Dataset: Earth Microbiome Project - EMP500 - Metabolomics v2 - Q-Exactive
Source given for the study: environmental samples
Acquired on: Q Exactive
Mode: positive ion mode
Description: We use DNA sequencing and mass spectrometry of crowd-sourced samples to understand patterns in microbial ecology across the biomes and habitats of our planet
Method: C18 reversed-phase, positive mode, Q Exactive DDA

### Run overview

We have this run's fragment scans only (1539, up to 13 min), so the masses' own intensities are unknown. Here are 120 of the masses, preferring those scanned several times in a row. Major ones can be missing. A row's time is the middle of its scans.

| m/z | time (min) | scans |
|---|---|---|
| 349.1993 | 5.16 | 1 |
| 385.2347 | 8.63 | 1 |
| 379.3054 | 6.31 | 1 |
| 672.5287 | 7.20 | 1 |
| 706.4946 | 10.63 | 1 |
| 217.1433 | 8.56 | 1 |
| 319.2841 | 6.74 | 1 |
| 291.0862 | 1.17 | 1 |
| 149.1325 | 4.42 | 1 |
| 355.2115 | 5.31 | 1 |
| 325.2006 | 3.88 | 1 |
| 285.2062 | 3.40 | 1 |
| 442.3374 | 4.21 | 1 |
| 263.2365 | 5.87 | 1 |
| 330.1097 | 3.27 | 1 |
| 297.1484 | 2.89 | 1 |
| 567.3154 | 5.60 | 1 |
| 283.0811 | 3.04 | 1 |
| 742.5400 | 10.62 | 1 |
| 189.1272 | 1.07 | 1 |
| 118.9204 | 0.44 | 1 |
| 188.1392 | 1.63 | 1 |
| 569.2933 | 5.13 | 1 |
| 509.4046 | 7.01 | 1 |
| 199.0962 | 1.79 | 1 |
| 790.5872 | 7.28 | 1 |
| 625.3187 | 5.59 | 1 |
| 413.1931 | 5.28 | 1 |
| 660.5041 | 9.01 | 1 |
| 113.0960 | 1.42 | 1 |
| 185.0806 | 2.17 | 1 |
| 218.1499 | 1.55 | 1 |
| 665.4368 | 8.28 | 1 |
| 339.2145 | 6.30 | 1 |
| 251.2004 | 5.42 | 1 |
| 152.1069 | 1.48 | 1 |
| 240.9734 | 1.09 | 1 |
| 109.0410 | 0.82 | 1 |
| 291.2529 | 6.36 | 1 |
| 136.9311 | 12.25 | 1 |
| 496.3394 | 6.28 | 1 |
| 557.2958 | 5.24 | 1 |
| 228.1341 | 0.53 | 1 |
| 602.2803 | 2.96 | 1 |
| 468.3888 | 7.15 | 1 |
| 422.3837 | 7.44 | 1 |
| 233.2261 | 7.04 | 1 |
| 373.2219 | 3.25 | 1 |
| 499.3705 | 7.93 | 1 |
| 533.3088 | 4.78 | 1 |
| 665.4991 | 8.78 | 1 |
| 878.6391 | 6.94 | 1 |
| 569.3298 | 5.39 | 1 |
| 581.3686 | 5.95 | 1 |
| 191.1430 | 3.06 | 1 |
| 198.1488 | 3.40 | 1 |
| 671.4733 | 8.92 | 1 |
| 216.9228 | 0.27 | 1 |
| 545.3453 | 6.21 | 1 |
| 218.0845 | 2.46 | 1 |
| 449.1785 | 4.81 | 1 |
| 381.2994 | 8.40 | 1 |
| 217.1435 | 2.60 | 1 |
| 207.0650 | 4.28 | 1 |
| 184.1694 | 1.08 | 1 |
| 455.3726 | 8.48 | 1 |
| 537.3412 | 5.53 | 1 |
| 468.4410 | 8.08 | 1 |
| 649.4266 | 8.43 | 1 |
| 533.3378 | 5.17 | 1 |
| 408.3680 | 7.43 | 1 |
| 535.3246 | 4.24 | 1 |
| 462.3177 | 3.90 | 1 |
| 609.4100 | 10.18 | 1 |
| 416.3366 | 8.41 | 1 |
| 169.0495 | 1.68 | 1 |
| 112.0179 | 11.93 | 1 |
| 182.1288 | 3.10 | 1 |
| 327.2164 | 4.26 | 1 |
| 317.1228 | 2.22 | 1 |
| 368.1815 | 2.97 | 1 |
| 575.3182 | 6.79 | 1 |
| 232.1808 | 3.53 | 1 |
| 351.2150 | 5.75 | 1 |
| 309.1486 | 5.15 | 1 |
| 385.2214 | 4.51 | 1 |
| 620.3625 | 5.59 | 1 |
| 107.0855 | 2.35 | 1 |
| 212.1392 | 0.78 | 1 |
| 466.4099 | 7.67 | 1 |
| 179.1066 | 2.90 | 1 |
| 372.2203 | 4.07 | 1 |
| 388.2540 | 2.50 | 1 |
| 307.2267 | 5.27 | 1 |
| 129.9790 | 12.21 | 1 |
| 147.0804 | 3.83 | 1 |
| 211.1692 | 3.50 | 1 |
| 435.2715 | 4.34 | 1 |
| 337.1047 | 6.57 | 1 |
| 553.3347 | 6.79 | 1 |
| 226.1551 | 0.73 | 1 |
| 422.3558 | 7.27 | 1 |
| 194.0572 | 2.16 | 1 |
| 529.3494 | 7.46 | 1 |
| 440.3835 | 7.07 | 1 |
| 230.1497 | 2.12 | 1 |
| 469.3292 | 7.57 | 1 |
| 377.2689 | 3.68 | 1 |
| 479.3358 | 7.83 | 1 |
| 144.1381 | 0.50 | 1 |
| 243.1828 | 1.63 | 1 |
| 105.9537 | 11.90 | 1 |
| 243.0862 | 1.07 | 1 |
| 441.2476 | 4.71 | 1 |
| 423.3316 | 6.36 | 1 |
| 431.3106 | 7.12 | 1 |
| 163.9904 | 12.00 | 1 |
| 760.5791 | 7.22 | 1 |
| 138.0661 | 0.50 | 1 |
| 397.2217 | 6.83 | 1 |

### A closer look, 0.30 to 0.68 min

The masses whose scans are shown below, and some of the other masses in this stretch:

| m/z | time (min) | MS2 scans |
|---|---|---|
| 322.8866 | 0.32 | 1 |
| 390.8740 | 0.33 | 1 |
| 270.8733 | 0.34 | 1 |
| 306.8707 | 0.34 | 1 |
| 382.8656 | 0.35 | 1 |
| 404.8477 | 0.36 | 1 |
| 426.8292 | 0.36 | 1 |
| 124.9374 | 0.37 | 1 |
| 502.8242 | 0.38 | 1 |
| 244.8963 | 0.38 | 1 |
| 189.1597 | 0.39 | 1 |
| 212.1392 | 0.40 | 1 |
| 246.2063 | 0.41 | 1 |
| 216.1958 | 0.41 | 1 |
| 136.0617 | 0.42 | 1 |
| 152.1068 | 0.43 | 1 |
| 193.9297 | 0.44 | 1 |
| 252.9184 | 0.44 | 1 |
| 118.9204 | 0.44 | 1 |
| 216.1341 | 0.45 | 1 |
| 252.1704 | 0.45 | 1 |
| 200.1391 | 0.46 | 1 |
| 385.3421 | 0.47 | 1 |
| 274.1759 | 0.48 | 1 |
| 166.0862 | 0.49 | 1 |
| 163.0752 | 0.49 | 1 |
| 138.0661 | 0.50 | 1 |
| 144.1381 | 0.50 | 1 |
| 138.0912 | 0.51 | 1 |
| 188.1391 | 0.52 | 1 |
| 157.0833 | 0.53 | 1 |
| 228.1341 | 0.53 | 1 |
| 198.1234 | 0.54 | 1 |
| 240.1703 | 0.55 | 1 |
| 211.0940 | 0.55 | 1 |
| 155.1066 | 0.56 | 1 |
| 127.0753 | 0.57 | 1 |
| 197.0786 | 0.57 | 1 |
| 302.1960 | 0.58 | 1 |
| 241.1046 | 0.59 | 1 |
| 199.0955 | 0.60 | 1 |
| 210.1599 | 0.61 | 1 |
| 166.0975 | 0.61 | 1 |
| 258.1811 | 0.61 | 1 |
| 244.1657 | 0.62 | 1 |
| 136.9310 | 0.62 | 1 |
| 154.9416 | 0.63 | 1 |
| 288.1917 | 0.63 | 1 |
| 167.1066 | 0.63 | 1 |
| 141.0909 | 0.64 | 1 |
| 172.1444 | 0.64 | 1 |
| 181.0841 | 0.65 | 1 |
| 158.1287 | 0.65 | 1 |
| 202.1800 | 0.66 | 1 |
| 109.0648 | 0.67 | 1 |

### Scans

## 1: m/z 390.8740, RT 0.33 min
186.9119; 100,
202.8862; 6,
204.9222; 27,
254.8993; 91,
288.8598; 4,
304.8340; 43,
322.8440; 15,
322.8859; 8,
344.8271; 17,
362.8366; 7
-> Reads as inorganic or metal-containing ion. Estimated probability 0.80.

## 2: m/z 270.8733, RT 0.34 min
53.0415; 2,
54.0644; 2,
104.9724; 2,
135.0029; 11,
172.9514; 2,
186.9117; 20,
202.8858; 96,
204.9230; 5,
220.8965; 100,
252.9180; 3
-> Reads as inorganic or metal-containing ion. Estimated probability 0.80.

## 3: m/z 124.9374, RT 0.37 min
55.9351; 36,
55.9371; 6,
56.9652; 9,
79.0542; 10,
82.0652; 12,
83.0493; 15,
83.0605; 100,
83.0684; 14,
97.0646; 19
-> No formula scored well. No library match.

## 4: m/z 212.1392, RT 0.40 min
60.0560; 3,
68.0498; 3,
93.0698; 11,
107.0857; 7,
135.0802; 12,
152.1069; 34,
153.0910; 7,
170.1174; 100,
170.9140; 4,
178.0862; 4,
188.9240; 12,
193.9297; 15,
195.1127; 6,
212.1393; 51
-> Ion formula C10H18N3O2+; adduct and structure open. Estimated probability 0.97.

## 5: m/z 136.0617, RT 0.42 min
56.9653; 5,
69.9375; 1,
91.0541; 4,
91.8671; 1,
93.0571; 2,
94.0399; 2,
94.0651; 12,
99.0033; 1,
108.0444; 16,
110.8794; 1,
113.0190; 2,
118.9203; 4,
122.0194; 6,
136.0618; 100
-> Ion formula probably C5H6N5+.

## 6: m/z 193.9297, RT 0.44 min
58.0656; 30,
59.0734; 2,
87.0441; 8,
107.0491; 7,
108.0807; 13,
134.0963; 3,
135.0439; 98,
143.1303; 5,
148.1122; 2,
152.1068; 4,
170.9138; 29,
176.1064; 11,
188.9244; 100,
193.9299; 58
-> Reads as inorganic or metal-containing ion. A better scan would help confirm this. Estimated probability 0.78.

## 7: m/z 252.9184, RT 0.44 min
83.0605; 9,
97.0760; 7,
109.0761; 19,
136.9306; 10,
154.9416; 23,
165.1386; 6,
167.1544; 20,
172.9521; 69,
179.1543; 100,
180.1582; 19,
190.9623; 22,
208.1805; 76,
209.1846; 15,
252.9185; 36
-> Reads as inorganic or metal-containing ion. A better scan would help confirm this. Estimated probability 0.78.

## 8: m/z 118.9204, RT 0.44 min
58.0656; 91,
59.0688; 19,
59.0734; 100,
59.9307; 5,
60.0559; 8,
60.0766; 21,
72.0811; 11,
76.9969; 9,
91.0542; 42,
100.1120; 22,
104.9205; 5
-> No formula scored well. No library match.

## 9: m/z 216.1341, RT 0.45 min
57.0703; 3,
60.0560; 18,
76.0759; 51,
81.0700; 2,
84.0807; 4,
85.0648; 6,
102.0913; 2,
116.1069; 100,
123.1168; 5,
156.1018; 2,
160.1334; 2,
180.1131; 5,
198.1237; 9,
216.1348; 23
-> Ion formula C9H18N3O3+; adduct and structure open. Estimated probability 0.95.

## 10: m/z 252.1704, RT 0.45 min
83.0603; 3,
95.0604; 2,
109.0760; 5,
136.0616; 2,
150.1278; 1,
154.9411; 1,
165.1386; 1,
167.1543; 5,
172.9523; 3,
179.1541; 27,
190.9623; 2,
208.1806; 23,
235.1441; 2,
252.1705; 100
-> Ion formula probably C13H22N3O2+. Another ion of the same compound would help confirm this. Estimated probability 0.58.

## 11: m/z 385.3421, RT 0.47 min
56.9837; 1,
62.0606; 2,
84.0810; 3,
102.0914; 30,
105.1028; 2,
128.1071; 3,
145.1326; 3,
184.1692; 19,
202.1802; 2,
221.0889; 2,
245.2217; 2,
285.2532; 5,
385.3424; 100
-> Ion C22H45N2O3+, likely [M+H]+ of C22H44N2O3; structure open. Estimated probability 0.96.

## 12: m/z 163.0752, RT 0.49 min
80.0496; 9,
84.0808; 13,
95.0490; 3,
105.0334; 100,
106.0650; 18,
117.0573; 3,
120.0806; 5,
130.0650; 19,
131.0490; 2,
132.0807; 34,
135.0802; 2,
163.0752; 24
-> By mass alone: 106.0650 C7H8N+, 84.0808 C5H10N+. No formula scored well. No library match.

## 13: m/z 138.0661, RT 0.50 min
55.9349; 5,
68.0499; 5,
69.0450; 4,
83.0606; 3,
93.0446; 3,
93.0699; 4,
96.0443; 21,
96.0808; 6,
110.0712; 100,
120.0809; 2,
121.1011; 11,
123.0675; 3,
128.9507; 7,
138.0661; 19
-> Ion formula C6H8N3O+; adduct and structure open. Estimated probability 1.00.
Ranked candidates for C6H9N3O2 [M+H-H2O]+: histidine, NC(Cc1c[nH]cn1)C(=O)O: 33% | not listed: 67%

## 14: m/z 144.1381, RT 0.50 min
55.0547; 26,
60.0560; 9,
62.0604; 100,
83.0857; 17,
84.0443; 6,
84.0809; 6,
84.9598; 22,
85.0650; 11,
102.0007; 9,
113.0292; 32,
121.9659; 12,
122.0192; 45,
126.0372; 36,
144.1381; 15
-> Neutral losses: C3H9N to 85.0650. [M+H]+ of C8H17NO; best candidate, uncertain: 2-(cyclohexylamino)ethanol, OCCNC1CCCCC1. Estimated probability 0.52.
Ranked candidates for C8H17NO [M+H]+: 2-(cyclohexylamino)ethanol, OCCNC1CCCCC1: 52% | not listed: 48%

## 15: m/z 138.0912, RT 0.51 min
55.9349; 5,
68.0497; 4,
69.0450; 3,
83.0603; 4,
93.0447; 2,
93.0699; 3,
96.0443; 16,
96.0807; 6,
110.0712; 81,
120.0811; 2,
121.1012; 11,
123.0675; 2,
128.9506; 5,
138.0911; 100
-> Neutral losses: C3H6 to 96.0443. Ion formula C8H12NO+; adduct and structure open.

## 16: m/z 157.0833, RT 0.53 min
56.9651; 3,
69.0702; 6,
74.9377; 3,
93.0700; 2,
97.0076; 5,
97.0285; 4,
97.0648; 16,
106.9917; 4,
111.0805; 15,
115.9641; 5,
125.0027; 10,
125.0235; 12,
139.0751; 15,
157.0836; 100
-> By mass alone: 97.0285 C5H5O2+. No formula scored well. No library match.

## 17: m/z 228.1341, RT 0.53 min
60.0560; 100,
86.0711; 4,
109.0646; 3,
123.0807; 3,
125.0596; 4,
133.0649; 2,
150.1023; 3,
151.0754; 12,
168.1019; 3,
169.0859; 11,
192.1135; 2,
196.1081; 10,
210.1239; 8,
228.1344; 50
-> Ion formula probably C10H18N3O3+. Estimated probability 0.83.

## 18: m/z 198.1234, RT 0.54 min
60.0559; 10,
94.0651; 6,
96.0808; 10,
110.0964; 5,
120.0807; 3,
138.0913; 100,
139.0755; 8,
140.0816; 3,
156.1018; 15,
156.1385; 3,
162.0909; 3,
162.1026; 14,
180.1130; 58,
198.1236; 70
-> Ion formula C9H16N3O2+; adduct and structure open. Estimated probability 0.99.

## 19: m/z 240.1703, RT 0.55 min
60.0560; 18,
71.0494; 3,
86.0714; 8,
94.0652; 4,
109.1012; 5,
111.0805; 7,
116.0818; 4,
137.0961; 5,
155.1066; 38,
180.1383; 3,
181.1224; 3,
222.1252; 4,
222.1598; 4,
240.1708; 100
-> Ion formula C12H22N3O2+; adduct and structure open. Estimated probability 0.95.

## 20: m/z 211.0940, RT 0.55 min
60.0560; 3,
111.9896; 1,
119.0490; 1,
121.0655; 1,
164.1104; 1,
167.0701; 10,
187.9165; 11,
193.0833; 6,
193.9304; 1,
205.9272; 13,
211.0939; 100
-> Reads as inorganic or metal-containing ion. A better scan would help confirm this. Estimated probability 0.78.

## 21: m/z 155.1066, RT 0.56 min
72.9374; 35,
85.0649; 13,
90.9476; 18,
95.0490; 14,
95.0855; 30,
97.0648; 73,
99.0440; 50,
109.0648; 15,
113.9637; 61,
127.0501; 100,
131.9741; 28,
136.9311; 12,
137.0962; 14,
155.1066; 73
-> Neutral losses: H2O to 137.0962, C2H6O to 109.0648, C4H8 to 99.0440, C2H4O2 to 95.0855. Ion C9H15O2+, likely [M+H]+ of C9H14O2; structure open.

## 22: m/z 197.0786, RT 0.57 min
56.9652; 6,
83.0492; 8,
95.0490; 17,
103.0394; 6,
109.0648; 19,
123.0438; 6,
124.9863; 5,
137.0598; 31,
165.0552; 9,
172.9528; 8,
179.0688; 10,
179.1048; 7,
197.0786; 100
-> Neutral losses: H2O to 179.0688. Ion formula probably C8H14NaO4+. Estimated probability 0.72.

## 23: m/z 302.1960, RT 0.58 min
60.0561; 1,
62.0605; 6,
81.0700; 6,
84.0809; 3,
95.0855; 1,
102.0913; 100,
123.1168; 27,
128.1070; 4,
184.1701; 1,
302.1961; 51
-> [M+H]+ of C15H27NO5; best candidate, uncertain: CC1(C)CC(OC(=O)CCC(=O)O)CC(C)(C)N1CCO. Estimated probability 0.65.
Ranked candidates for C15H27NO5 [M+H]+: CC1(C)CC(OC(=O)CCC(=O)O)CC(C)(C)N1CCO: 65% | CC1(C)CC(O)CC(C)(C)N1CCOC(=O)CCC(=O)O: 5% | CCON1C(C)(C)CC(OC(=O)CCC(=O)O)CC1(C)C: 4% | CC(O)N1C(C)(C)CC(OC(=O)CCC(=O)O)CC1(C)C: 3% | not listed: 23%

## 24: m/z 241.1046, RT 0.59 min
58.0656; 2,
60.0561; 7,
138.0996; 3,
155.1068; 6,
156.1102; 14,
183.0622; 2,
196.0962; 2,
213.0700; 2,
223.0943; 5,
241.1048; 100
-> Neutral losses: H2O to 223.0943. By mass alone: 155.1068 C9H15O2+, 58.0656 C3H8N+. No formula scored well. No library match.

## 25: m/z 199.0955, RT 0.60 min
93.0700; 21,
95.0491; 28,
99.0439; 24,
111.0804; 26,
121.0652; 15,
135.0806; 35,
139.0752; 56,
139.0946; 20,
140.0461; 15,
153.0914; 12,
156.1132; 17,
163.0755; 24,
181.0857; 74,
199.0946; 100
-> Neutral losses: H2O to 181.0857, 2 H2O to 163.0755, C2H4O2 to 139.0752, CH2O2 + H2O to 135.0806. By mass alone: 135.0806 C9H11O+, 111.0804 C7H11O+, 99.0439 C5H7O2+, 95.0491 C6H7O+, 93.0700 C7H9+. No formula scored well. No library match.

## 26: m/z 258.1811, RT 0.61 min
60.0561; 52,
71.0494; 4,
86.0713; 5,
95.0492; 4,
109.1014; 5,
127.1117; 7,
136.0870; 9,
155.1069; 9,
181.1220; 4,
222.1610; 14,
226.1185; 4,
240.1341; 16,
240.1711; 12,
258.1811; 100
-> Ion formula probably C12H24N3O3+. Estimated probability 0.64.

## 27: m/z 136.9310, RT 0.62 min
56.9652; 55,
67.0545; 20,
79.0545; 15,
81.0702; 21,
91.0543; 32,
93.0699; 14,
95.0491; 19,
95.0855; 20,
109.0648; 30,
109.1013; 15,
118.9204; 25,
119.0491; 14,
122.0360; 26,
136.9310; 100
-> Neutral losses: H2O to 118.9204, HPO3 to 56.9652. No formula scored well. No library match.

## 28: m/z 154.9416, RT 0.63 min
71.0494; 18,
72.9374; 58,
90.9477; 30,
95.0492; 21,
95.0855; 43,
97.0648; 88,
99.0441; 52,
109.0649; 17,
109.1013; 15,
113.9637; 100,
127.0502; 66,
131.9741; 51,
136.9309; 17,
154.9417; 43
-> Reads as inorganic or metal-containing ion. A better scan would help confirm this. Estimated probability 0.78.

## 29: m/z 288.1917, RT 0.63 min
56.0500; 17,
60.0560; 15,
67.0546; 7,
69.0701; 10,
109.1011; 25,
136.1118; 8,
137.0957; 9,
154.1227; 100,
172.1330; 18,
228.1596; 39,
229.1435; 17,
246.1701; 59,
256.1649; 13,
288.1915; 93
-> Neutral losses: CH4O to 256.1649. Ion formula probably C13H26N3O4+. Estimated probability 0.70.

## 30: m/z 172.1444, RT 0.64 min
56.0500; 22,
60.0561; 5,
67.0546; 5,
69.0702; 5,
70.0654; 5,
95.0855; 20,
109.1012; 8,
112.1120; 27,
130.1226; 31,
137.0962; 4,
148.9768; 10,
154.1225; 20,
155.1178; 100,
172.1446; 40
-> Ion formula C8H18N3O+; adduct and structure open. Estimated probability 0.99.

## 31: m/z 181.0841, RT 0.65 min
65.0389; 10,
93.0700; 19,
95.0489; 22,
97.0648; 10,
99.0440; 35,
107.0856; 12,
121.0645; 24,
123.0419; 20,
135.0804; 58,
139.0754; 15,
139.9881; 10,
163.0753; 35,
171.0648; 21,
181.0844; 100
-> Ion formula probably C8H14NaO3+. This spectrum alone may not be enough to confirm it. Estimated probability 0.63.

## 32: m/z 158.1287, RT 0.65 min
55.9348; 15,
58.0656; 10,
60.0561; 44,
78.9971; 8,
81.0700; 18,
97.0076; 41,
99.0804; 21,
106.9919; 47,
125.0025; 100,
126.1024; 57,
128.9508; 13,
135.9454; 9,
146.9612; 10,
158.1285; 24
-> Neutral losses: CH4O to 126.1024. Ion formula probably C7H16N3O+. Much of the strong signal is not assigned to this ion.

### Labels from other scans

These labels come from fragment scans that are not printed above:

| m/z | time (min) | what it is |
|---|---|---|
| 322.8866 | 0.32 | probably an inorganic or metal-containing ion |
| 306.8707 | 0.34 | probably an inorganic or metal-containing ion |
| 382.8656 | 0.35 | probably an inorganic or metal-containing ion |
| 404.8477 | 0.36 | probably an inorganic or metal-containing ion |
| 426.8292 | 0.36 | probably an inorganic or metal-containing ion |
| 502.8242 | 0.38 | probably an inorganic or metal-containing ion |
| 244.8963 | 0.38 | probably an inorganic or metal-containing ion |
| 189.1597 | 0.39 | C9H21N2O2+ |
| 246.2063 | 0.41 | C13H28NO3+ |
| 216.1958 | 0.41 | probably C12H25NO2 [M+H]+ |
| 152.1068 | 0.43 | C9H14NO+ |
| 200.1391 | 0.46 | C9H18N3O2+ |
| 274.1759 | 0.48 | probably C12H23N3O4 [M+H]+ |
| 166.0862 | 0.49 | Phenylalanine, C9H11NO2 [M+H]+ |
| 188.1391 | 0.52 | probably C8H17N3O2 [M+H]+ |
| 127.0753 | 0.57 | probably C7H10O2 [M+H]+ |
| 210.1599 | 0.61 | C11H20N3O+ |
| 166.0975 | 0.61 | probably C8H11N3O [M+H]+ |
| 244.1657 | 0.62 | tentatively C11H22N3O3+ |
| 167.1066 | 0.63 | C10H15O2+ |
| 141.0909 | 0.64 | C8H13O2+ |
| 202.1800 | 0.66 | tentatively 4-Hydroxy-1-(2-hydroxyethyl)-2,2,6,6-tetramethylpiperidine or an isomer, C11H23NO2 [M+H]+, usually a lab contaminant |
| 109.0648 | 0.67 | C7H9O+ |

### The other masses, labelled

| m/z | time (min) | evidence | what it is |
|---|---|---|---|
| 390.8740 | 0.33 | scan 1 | probably an inorganic or metal-containing ion |
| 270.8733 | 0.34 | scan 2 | probably an inorganic or metal-containing ion |
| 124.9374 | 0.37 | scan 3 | unlabelled |
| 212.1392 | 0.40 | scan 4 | C10H18N3O2+ |
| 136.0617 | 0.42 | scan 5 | tentatively C5H6N5+ |
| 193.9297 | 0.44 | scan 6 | probably an inorganic or metal-containing ion |
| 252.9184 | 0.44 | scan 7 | probably an inorganic or metal-containing ion |
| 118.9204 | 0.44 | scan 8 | unlabelled |
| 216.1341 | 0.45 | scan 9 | C9H18N3O3+ |
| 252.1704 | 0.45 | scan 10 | tentatively C13H22N3O2+ |
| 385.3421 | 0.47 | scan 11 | probably C22H44N2O3 [M+H]+ |
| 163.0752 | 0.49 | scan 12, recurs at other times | unlabelled (perhaps background, or a peak's tail) |
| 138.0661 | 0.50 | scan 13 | C6H8N3O+ |
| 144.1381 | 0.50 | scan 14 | tentatively 2-(cyclohexylamino)ethanol, C8H17NO [M+H]+, usually a lab contaminant |
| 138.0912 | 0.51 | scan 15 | probably C8H12NO+ |
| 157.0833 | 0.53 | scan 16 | unlabelled |
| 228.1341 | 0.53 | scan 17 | tentatively C10H18N3O3+ |
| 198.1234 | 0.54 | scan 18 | C9H16N3O2+ |
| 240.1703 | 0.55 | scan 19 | C12H22N3O2+ |
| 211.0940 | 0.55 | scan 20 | probably an inorganic or metal-containing ion |
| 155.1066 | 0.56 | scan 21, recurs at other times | probably C9H14O2 [M+H]+ (perhaps background, or a peak's tail) |
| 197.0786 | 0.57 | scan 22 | tentatively C8H14NaO4+ |
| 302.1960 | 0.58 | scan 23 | tentatively CC1(C)CC(OC(=O)CCC(=O)O)CC(C)(C)N1CCO, C15H27NO5 [M+H]+, usually a lab contaminant |
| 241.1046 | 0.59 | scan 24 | unlabelled |
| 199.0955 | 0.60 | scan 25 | unlabelled |
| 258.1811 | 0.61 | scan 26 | tentatively C12H24N3O3+ |
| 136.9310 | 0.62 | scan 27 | unlabelled |
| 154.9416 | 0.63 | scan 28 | probably an inorganic or metal-containing ion |
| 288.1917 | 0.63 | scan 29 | tentatively C13H26N3O4+ |
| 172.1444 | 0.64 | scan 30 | C8H18N3O+ |
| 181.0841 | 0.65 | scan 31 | tentatively C8H14NaO3+ |
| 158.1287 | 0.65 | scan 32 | tentatively C7H16N3O+ (the spectrum may be mixed) |